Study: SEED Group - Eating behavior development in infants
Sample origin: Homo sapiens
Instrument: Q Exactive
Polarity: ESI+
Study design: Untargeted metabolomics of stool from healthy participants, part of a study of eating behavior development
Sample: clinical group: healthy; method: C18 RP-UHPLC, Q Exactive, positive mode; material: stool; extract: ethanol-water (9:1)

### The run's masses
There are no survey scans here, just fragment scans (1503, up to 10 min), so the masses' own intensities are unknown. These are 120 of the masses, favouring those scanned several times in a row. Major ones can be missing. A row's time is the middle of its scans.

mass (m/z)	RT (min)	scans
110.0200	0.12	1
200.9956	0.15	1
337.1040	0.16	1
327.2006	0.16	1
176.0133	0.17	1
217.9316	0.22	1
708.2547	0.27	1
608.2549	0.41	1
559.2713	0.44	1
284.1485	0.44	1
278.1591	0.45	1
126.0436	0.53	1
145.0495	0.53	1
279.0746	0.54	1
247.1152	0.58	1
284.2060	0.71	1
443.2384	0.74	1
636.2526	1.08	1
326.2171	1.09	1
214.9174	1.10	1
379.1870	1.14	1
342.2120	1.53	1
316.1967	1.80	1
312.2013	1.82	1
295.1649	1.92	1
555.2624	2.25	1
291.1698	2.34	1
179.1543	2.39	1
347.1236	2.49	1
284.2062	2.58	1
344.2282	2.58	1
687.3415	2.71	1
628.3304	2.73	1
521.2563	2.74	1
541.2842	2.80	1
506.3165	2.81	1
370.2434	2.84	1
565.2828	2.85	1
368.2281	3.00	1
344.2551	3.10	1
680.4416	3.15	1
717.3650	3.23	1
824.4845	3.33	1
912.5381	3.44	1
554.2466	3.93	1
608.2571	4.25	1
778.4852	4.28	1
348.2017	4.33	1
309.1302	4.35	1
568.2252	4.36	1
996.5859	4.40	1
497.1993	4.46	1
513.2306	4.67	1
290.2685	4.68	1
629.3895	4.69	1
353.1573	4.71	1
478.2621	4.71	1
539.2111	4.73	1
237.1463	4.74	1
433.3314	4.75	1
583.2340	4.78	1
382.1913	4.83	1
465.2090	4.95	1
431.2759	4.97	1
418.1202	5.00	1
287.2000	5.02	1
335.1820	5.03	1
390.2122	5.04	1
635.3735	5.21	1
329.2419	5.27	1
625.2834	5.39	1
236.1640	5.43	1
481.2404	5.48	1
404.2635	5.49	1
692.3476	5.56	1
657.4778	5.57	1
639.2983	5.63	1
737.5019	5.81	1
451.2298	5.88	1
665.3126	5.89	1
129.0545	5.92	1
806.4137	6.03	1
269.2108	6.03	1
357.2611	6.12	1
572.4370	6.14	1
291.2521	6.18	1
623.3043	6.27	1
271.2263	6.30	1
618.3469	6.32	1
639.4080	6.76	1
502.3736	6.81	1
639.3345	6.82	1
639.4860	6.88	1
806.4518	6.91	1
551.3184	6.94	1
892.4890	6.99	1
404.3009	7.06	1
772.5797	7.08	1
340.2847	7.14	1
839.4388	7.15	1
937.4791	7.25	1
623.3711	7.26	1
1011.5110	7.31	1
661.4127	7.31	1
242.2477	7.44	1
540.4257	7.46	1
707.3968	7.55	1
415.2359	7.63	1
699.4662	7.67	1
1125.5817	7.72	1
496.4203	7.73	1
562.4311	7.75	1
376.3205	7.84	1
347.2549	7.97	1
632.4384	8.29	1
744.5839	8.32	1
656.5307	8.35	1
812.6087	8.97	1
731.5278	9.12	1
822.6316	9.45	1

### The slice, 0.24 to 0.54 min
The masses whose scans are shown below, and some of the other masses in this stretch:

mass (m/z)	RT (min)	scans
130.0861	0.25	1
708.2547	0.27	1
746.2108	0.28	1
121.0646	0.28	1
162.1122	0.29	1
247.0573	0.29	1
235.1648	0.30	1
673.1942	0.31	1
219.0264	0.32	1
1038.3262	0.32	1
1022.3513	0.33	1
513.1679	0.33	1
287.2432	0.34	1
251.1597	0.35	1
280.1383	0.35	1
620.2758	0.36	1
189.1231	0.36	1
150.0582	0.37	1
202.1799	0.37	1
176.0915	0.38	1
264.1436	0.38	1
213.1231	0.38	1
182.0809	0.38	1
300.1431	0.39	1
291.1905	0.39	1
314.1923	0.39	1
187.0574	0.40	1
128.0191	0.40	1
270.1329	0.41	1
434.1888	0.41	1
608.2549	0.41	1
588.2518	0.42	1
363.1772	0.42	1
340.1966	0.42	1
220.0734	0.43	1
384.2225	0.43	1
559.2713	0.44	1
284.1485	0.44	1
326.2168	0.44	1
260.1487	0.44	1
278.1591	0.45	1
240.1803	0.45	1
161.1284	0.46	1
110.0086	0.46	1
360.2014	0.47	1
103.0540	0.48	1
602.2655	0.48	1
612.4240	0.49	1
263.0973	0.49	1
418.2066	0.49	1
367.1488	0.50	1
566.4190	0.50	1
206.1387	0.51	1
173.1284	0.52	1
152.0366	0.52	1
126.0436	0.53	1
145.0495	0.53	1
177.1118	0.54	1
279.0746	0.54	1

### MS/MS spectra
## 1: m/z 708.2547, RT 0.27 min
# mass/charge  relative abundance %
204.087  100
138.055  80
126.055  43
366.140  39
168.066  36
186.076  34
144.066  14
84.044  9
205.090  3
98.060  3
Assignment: [M+H]+ of C26H45NO21; a weak lead is (a-mannosyl)2-b-mannosyl-N-acetylglucosamine, CC(=O)NC1C(O)OC(CO)C(OC2OC(CO)C(O)C(OC3OC(CO)C(O)C(OC4OC(CO)C(O)C(O)C4O)C3O)C2O)C1O or something close to it.
Assigned peaks:
- 84.044 C4H6NO+
- 126.055 C6H8NO2+
- 138.055 C7H8NO2+
- 144.066 C6H10NO3+
- 168.066 C8H10NO3+
- 186.076 C8H12NO4+
- 204.087 C8H14NO5+
- 366.140 C14H24NO10+

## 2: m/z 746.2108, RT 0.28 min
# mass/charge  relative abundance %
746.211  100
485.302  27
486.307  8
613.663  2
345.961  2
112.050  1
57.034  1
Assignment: Comes out with scan 1, and together they fit one molecule, C26H45NO21, as [M+H]+ there and [M+K]+ here. That would make the ion C26H45KNO21+.

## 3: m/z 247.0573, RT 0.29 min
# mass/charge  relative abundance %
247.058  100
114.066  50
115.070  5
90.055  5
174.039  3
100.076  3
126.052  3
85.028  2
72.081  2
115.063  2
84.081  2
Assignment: Best ion formula, uncertain: C6H16O8P+. The call may need more than this one scan.

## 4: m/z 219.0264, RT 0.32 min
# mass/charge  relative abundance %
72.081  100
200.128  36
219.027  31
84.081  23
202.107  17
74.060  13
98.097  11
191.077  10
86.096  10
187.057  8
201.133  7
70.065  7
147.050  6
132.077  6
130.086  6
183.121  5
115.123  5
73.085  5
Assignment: Fragments with one fitting formula: 74.060 C3H8NO+, 70.065 C4H8N+.

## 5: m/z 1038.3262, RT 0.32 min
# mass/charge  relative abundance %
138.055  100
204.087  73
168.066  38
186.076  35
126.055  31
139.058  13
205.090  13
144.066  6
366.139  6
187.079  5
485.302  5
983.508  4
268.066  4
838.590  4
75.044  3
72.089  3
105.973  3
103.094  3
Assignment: [M+K]+ of C38H65NO29; a weak lead is CC(=O)NC1C(OC2C(O)C(CO)OC(OC3C(CO)OC(O)C(O)C3OC3OC(C)C(O)C(O)C3O)C2O)OC(CO)C(OC2OC(CO)C(O)C(O)C2OC2OC(C)C(O)C(O)C2O)C1O or something close to it.
Assigned peaks:
- 126.055 C6H8NO2+
- 138.055 C7H8NO2+
- 144.066 C6H10NO3+
- 168.066 C8H10NO3+
- 186.076 C8H12NO4+
- 204.087 C8H14NO5+
- 268.066 C8H14NO9+
- 366.139 C14H24NO10+
- 485.302 C28H46KO4+

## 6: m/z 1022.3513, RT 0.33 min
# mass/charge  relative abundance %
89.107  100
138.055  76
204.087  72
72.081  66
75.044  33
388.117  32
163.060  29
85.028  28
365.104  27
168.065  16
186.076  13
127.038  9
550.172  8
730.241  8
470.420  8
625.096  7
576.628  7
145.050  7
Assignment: Appears at about the same time as scan 5, and the two masses fit one molecule, C38H65NO29, as [M+K]+ there and [M+Na]+ here. The ion is then C38H65NNaO29+.
Possible structures for C38H65NO29 [M+Na]+ (probability):
- CC(=O)NC1C(OC2C(O)C(CO)OC(OC3C(CO)OC(O)C(O)C3O)C2O)OC(CO)C(OC2OC(C)C(O)C(OC3OC(CO)C(O)C(O)C3OC3OC(C)C(O)C(O)C3O)C2O)C1O 0.14
- CC(=O)NC1C(OC2C(O)C(CO)OC(OC3C(C)OC(OC4C(O)C(O)OC(CO)C4O)C(O)C3O)C2O)OC(CO)C(OC2OC(C)C(O)C(OC3OC(CO)C(O)C(O)C3O)C2O)C1O 0.10
- Lacto-N-difucohexaose, CC(=O)NC1C(OC(C(C=O)OC2OC(CO)C(O)C(O)C2O)C(OC2OC(CO)C(O)C(O)C2OC2OC(C)C(O)C(O)C2O)C(CO)OC2OC(C)C(O)C(O)C2O)OC(CO)C(O)C1O 0.05
- CC(=O)NC1C(OC2C(O)C(CO)OC(OC3C(COC4OC(C)C(O)C(O)C4O)OC(O)C(O)C3O)C2O)OC(CO)C(O)C1OC1OC(CO)C(O)C(OC2OC(C)C(O)C(O)C2O)C1O 0.04
- none of these 0.67
Assigned peaks:
- 72.081 C4H10N+
- 75.044 C3H7O2+
- 85.028 C4H5O2+
- 127.038 C6H7O3+
- 138.055 C7H8NO2+
- 145.050 C6H9O4+
- 163.060 C6H11O5+
- 168.065 C8H10NO3+
- 186.076 C8H12NO4+
- 204.087 C8H14NO5+
- 470.420 C28H56NO4+

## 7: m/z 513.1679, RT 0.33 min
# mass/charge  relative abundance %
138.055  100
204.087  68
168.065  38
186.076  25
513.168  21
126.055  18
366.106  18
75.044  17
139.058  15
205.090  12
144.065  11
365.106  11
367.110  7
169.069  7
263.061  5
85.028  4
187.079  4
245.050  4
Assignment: Fragments with one fitting formula: 144.065 C6H10NO3+, 75.044 C3H7O2+. Tentative formulas, best first: C26H29N2O7S+, score 0.14.

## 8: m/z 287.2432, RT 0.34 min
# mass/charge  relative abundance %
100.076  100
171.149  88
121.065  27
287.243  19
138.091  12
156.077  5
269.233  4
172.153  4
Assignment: Tentatively N1,N12-Diacetylspermine, CC(=O)NCCCNCCCCNCCCNC(C)=O (C14H30N4O2, [M+H]+).
Possible structures for C14H30N4O2 [M+H]+ (probability):
- N1,N12-Diacetylspermine, CC(=O)NCCCNCCCCNCCCNC(C)=O 0.64
- none of these 0.36
Assigned peaks:
- 100.076 C5H10NO+
- 121.065 C8H9O+
- 138.091 C8H12NO+
- 156.077 C6H10N3O2+
- 171.149 C9H19N2O+
- 287.243 precursor

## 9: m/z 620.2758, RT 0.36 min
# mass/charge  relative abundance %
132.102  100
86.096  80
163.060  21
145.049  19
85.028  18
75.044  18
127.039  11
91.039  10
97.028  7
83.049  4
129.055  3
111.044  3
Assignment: Best ion formula, uncertain: C24H46NO17+. Another ion of the same compound would help confirm this.
Assigned peaks:
- 75.044 C3H7O2+
- 85.028 C4H5O2+
- 86.096 C5H12N+
- 91.039 C3H7O3+
- 97.028 C5H5O2+
- 127.039 C6H7O3+
- 132.102 C6H14NO2+
- 145.049 C6H9O4+
- 163.060 C6H11O5+

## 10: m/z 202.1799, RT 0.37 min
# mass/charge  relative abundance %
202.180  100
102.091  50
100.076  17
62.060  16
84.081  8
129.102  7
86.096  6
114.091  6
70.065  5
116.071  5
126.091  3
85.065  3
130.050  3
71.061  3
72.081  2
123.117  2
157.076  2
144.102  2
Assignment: [M+H]+ of C11H23NO2; a weak lead is 4-Hydroxy-1-(2-hydroxyethyl)-2,2,6,6-tetramethylpiperidine, CC1(C)CC(O)CC(C)(C)N1CCO or something close to it.
Possible structures for C11H23NO2 [M+H]+ (probability):
- 4-Hydroxy-1-(2-hydroxyethyl)-2,2,6,6-tetramethylpiperidine, CC1(C)CC(O)CC(C)(C)N1CCO 0.26
- none of these 0.74
Assigned peaks:
- 62.060 C2H8NO+
- 70.065 C4H8N+
- 72.081 C4H10N+
- 84.081 C5H10N+
- 85.065 C5H9O+
- 86.096 C5H12N+
- 100.076 C5H10NO+
- 102.091 C5H12NO+
- 114.091 C6H12NO+ loss of C5H12O
- 116.071 C5H10NO2+ loss of C6H14
- 123.117 C9H15+
- 144.102 C7H14NO2+ loss of C4H10
- 202.180 precursor

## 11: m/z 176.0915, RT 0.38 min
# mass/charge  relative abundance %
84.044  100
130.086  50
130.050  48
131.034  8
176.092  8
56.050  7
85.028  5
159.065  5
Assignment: Likely Poly(gamma-ethyl L-glutamate), CCOC(=O)CCC(N)C(=O)O (C7H13NO4, [M+H]+).
Possible structures for C7H13NO4 [M+H]+ (probability):
- Poly(gamma-ethyl L-glutamate), CCOC(=O)CCC(N)C(=O)O 0.77
- none of these 0.23
Assigned peaks:
- 56.050 C3H6N+
- 84.044 C4H6NO+ loss of C3H8O3
- 85.028 C4H5O2+ loss of C3H9NO2
- 130.050 C5H8NO3+ loss of C2H6O
- 130.086 C6H12NO2+ loss of CH2O2
- 131.034 C5H7O4+ loss of C2H7N
- 159.065 C7H11O4+ loss of NH3
- 176.092 precursor

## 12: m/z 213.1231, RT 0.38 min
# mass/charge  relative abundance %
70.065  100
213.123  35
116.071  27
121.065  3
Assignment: [M+H]+ of C10H16N2O3; probably Pro-Pro, O=C(O)C1CCCN1C(=O)C1CCCN1 or a near isomer.
Assigned peaks:
- 70.065 C4H8N+
- 116.071 C5H10NO2+ loss of C5H7NO
- 213.123 precursor

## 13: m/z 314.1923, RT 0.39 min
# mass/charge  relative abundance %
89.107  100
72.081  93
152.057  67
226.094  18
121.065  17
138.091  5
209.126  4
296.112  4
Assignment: Fragments with one fitting formula: 89.107 C4H13N2+, 72.081 C4H10N+.

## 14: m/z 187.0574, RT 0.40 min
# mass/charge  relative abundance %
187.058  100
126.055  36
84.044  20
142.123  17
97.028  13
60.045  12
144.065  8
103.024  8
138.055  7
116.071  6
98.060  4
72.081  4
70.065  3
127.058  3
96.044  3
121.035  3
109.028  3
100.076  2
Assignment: Best ion formula, uncertain: C6H12NaO5+. This scan alone may not settle the call.

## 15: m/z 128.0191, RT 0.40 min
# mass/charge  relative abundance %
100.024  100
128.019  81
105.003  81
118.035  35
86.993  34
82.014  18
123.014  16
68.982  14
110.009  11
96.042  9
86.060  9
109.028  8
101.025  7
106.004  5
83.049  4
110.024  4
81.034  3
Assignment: Reads as magnesium adduct ion (MgC3H6NO3+).

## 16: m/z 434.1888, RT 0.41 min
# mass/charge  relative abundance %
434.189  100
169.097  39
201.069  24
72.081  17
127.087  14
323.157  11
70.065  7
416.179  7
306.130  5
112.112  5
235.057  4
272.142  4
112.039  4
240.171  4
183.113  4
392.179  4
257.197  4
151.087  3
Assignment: C17H32N5O4S2+; most likely C17H31N5O4S2 as [M+H]+. No structure assigned.
Assigned peaks:
- 70.065 C4H8N+
- 72.081 C4H10N+
- 112.039 C5H6NO2+
- 112.112 C7H14N+
- 127.087 C6H11N2O+
- 151.087 C8H11N2O+
- 169.097 C8H13N2O2+
- 183.113 C9H15N2O2+
- 240.171 C12H22N3O2+
- 257.197 C12H25N4O2+
- 272.142 C12H22N3O2S+
- 306.130 C12H24N3O2S2+
- 323.157 C12H27N4O2S2+
- 392.179 C15H30N5O3S2+ loss of C2H2O
- 416.179 C17H30N5O3S2+ loss of H2O
- 434.189 precursor

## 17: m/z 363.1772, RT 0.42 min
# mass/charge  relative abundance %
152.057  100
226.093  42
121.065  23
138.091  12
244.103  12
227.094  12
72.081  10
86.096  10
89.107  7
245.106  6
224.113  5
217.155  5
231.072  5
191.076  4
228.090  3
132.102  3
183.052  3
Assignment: Fragments with one fitting formula: 89.107 C4H13N2+, 86.096 C5H12N+, 72.081 C4H10N+. Tentative formulas, best first: C16H23N6O4+, score 0.21.

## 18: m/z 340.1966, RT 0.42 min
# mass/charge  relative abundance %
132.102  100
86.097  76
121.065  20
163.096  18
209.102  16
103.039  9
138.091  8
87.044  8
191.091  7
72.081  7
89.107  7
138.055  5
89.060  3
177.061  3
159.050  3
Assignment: Best ion formula, uncertain: C14H30NO8+.
Assigned peaks:
- 72.081 C4H10N+
- 86.097 C5H12N+
- 87.044 C4H7O2+
- 103.039 C4H7O3+
- 121.065 C8H9O+
- 132.102 C6H14NO2+
- 138.055 C7H8NO2+
- 138.091 C8H12NO+
- 163.096 C7H15O4+
- 191.091 C8H15O5+
- 209.102 C8H17O6+

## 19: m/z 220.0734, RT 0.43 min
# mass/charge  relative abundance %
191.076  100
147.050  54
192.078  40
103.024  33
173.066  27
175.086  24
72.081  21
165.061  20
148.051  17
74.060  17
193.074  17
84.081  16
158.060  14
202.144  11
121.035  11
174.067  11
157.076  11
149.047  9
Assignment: Best ion formula, uncertain: C10H15KNO2+. Another ion of the same compound would help confirm this. Some main peaks are unassigned, so the spectrum may be mixed.

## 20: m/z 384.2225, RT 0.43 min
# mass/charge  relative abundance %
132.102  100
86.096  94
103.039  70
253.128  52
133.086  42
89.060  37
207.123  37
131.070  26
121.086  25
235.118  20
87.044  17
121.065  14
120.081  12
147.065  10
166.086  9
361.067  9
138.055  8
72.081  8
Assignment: Tentative formulas, best first: C16H34NO9+, score 0.73. Under C16H34NO9+: fragments: 253.128 C10H21O7+, 235.118 C10H19O6+, 207.123 C9H19O5+, 166.086 C9H12NO2+, 147.065 C6H11O4+, 131.070 C6H11O3+, 121.065 C8H9O+, 103.039 C4H7O3+, 89.060 C4H9O2+, 87.044 C4H7O2+.

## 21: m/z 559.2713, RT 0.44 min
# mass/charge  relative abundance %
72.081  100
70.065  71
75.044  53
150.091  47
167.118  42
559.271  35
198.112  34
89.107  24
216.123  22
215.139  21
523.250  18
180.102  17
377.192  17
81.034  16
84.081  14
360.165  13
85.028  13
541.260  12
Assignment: Best ion formula, uncertain: C22H43N2O14+. Another ion of the same compound would help confirm this.
Assigned peaks:
- 70.065 C4H8N+
- 72.081 C4H10N+
- 75.044 C3H7O2+
- 81.034 C5H5O+
- 84.081 C5H10N+
- 85.028 C4H5O2+
- 89.107 C4H13N2+
- 150.091 C9H12NO+
- 167.118 C9H15N2O+
- 180.102 C10H14NO2+
- 198.112 C10H16NO3+
- 215.139 C10H19N2O3+
- 216.123 C10H18NO4+
- 377.192 C16H29N2O8+
- 523.250 C22H39N2O12+ loss of 2 H2O
- 541.260 C22H41N2O13+ loss of H2O
- 559.271 precursor

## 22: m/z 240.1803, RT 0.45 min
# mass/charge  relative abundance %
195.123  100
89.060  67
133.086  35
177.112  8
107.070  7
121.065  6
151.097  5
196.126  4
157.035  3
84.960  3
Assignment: Likely 3,6,9,12-Tetraoxatetradecan-1-ol, CCOCCOCCOCCOCCO (C10H22O5, [M+NH4]+).
Possible structures for C10H22O5 [M+NH4]+ (probability):
- 3,6,9,12-Tetraoxatetradecan-1-ol, CCOCCOCCOCCOCCO 0.73
- none of these 0.27
Assigned peaks:
- 89.060 C4H9O2+
- 107.070 C4H11O3+
- 121.065 C8H9O+
- 151.097 C6H15O4+ loss of C4H11NO
- 177.112 C8H17O4+
- 195.123 C8H19O5+ loss of C2H7N

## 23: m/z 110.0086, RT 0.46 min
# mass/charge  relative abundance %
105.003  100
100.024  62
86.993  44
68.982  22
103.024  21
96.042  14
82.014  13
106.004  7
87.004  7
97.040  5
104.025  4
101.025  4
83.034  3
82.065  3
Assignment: Reads as magnesium adduct ion (MgC3H4NO2+).

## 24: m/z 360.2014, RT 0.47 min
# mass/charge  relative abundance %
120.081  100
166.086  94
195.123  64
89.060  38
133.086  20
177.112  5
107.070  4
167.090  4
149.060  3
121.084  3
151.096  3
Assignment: Tentative formulas, best first: C17H30NO7+, score 0.85. Under C17H30NO7+: assigned ions: 195.123 C8H19O5+, 177.112 C8H17O4+, 166.086 C9H12NO2+, 89.060 C4H9O2+.

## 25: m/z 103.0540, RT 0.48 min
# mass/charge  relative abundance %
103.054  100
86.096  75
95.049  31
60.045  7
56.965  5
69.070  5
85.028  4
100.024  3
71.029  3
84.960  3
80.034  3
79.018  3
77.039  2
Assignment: No annotation.

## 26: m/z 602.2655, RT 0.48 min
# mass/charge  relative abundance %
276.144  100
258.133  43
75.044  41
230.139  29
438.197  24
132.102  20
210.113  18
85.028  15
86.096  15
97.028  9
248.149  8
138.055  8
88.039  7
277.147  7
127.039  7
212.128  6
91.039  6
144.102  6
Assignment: C24H44NO16+; most likely C24H43NO16 as [M+H]+. No structure assigned.
Assigned peaks:
- 75.044 C3H7O2+
- 85.028 C4H5O2+
- 86.096 C5H12N+
- 88.039 C3H6NO2+
- 91.039 C3H7O3+
- 97.028 C5H5O2+
- 127.039 C6H7O3+
- 132.102 C6H14NO2+
- 138.055 C7H8NO2+
- 144.102 C7H14NO2+
- 210.113 C11H16NO3+
- 212.128 C11H18NO3+
- 230.139 C11H20NO4+
- 248.149 C11H22NO5+
- 258.133 C12H20NO5+
- 276.144 C12H22NO6+
- 438.197 C18H32NO11+

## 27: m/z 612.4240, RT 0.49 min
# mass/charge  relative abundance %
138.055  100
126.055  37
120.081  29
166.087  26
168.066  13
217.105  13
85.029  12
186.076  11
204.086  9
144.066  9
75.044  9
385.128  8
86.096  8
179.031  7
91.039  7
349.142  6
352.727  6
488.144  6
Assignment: Fragments with one fitting formula: 168.066 C8H10NO3+, 144.066 C6H10NO3+, 138.055 C7H8NO2+, 120.081 C8H10N+, 91.039 C3H7O3+, 86.096 C5H12N+, 85.029 C4H5O2+, 75.044 C3H7O2+.

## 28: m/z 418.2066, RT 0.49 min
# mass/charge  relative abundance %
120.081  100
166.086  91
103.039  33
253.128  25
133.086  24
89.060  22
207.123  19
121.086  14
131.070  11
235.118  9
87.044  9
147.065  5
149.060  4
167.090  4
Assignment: Tentative formulas, best first: C19H32NO9+, score 0.78. Top candidate: [M+NH4]+ of C19H28O9. Under C19H32NO9+: fragment formulas: 253.128 C10H21O7+, 235.118 C10H19O6+, 207.123 C9H19O5+, 166.086 C9H12NO2+, 147.065 C6H11O4+, 131.070 C6H11O3+, 103.039 C4H7O3+, 89.060 C4H9O2+, 87.044 C4H7O2+.

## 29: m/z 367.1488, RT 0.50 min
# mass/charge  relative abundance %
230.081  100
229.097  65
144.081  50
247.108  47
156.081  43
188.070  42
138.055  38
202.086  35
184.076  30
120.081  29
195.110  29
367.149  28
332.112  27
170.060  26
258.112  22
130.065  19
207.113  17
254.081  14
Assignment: Neutral losses: H2O + NH3 to 332.112. Tentative formulas, best first: C17H23N2O7+, score 0.81. Top candidate: [M+H]+ of C17H22N2O7. Under C17H23N2O7+: peaks explained: 332.112 C17H18NO6+, 258.112 C15H16NO3+, 254.081 C15H12NO3+, 247.108 C13H15N2O3+, 230.081 C13H12NO3+, 229.097 C13H13N2O2+, 207.113 C11H15N2O2+, 202.086 C12H12NO2+, 188.070 C11H10NO2+, 184.076 C12H10NO+, 170.060 C11H8NO+, 156.081 C11H10N+, 144.081 C10H10N+, 138.055 C7H8NO2+, 130.065 C9H8N+, 120.081 C8H10N+.

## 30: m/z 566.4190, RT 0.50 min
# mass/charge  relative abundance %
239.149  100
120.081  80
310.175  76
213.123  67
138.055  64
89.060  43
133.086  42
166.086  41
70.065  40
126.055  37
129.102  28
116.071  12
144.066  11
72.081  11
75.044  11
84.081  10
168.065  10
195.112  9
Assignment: Fragments with one fitting formula: 144.066 C6H10NO3+, 120.081 C8H10N+, 116.071 C5H10NO2+, 89.060 C4H9O2+, 84.081 C5H10N+, 75.044 C3H7O2+, 72.081 C4H10N+, 70.065 C4H8N+.

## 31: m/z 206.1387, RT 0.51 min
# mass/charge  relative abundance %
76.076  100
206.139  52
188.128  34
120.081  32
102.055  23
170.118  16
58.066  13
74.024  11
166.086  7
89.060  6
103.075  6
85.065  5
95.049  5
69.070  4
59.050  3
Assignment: Tentatively Dexpanthenol, CC(C)(CO)C(O)C(=O)NCCCO (C9H19NO4, [M+H]+). Likely class: Fatty Acyls.
Possible structures for C9H19NO4 [M+H]+ (probability):
- Dexpanthenol, CC(C)(CO)C(O)C(=O)NCCCO 0.56
- none of these 0.44
Assigned peaks:
- 58.066 C3H8N+
- 74.024 C2H4NO2+
- 76.076 C3H10NO+
- 85.065 C5H9O+
- 89.060 C4H9O2+
- 95.049 C6H7O+
- 102.055 C4H8NO2+
- 103.075 C5H11O2+
- 120.081 C8H10N+
- 170.118 C9H16NO2+ loss of 2 H2O
- 188.128 C9H18NO3+ loss of H2O
- 206.139 precursor

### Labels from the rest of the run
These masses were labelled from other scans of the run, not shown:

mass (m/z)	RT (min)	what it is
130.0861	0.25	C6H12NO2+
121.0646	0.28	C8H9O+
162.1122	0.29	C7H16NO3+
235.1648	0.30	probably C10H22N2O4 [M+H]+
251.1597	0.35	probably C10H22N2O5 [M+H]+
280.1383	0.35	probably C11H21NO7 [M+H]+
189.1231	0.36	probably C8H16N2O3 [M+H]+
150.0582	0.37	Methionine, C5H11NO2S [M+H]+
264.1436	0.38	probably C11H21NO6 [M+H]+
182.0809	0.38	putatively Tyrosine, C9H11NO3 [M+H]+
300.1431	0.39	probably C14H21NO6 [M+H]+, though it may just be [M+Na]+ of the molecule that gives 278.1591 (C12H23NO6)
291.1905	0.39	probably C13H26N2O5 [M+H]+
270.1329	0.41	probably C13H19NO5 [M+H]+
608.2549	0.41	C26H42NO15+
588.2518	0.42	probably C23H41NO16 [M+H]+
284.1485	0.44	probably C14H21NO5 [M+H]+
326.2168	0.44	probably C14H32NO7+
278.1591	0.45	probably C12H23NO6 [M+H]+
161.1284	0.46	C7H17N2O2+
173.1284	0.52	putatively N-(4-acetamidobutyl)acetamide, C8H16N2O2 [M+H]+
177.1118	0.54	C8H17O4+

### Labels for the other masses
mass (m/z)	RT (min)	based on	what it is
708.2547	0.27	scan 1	tentatively (a-mannosyl)2-b-mannosyl-N-acetylglucosamine or an isomer, C26H45NO21 [M+H]+
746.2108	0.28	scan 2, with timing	probably [M+K]+ of the molecule that gives 708.2547 (tentatively (a-mannosyl)2-b-mannosyl-N-acetylglucosamine or an isomer)
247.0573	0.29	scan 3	tentatively C6H16O8P+
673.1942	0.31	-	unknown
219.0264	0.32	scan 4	unknown
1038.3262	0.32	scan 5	tentatively CC(=O)NC1C(OC2C(O)C(CO)OC(OC3C(CO)OC(O)C(O)C3OC3OC(C)C(O)C(O)C3O)C2O)OC(CO)C(OC2OC(CO)C(O)C(O)C2OC2OC(C)C(O)C(O)C2O)C1O or an isomer, C38H65NO29 [M+K]+
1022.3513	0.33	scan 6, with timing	probably [M+Na]+ of the molecule that gives 1038.3262 (C38H65NO29)
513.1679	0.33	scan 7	unknown
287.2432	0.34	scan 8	tentatively N1,N12-Diacetylspermine, C14H30N4O2 [M+H]+
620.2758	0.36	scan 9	tentatively C24H46NO17+
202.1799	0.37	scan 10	tentatively 4-Hydroxy-1-(2-hydroxyethyl)-2,2,6,6-tetramethylpiperidine or an isomer, C11H23NO2 [M+H]+, usually a lab contaminant
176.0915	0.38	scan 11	likely Poly(gamma-ethyl L-glutamate), C7H13NO4 [M+H]+
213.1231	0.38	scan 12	likely Pro-Pro or an isomer, C10H16N2O3 [M+H]+
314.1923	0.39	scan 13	unknown
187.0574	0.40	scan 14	tentatively C6H12NaO5+
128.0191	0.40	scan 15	probably a magnesium adduct ion
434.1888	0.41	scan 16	probably C17H31N5O4S2 [M+H]+
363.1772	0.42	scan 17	unknown
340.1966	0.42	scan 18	tentatively C14H30NO8+
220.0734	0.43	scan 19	tentatively C10H15KNO2+ (the spectrum may be mixed)
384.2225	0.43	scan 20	unknown
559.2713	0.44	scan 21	tentatively C22H43N2O14+
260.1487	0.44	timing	probably [M+H-H2O]+ of the molecule that gives 278.1591 (C12H23NO6)
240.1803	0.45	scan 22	likely 3,6,9,12-Tetraoxatetradecan-1-ol, C10H22O5 [M+NH4]+, usually a lab contaminant
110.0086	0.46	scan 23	probably a magnesium adduct ion
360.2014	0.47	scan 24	unknown
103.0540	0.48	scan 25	unknown
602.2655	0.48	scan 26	probably C24H43NO16 [M+H]+
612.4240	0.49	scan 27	unknown
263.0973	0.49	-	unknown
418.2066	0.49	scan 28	unknown
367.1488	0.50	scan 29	unknown
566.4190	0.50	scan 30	unknown
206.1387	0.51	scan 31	tentatively Dexpanthenol, C9H19NO4 [M+H]+
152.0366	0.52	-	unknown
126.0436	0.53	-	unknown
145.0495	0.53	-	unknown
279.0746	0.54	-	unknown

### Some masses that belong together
- At 0.27 min, 2 masses probably come from one molecule, tentatively (a-mannosyl)2-b-mannosyl-N-acetylglucosamine or an isomer (C26H45NO21): 708.2547 [M+H]+ and 746.2108 [M+K]+.
- At 0.32 min, 2 masses probably come from one molecule, tentatively CC(=O)NC1C(OC2C(O)C(CO)OC(OC3C(CO)OC(O)C(O)C3OC3OC(C)C(O)C(O)C3O)C2O)OC(CO)C(OC2OC(CO)C(O)C(O)C2OC2OC(C)C(O)C(O)C2O)C1O or an isomer (C38H65NO29): 1038.3262 [M+K]+ and 1022.3513 [M+Na]+.
- At 0.45 min, 2 masses probably come from one molecule, C12H23NO6: 278.1591 [M+H]+ and 260.1487 [M+H-H2O]+.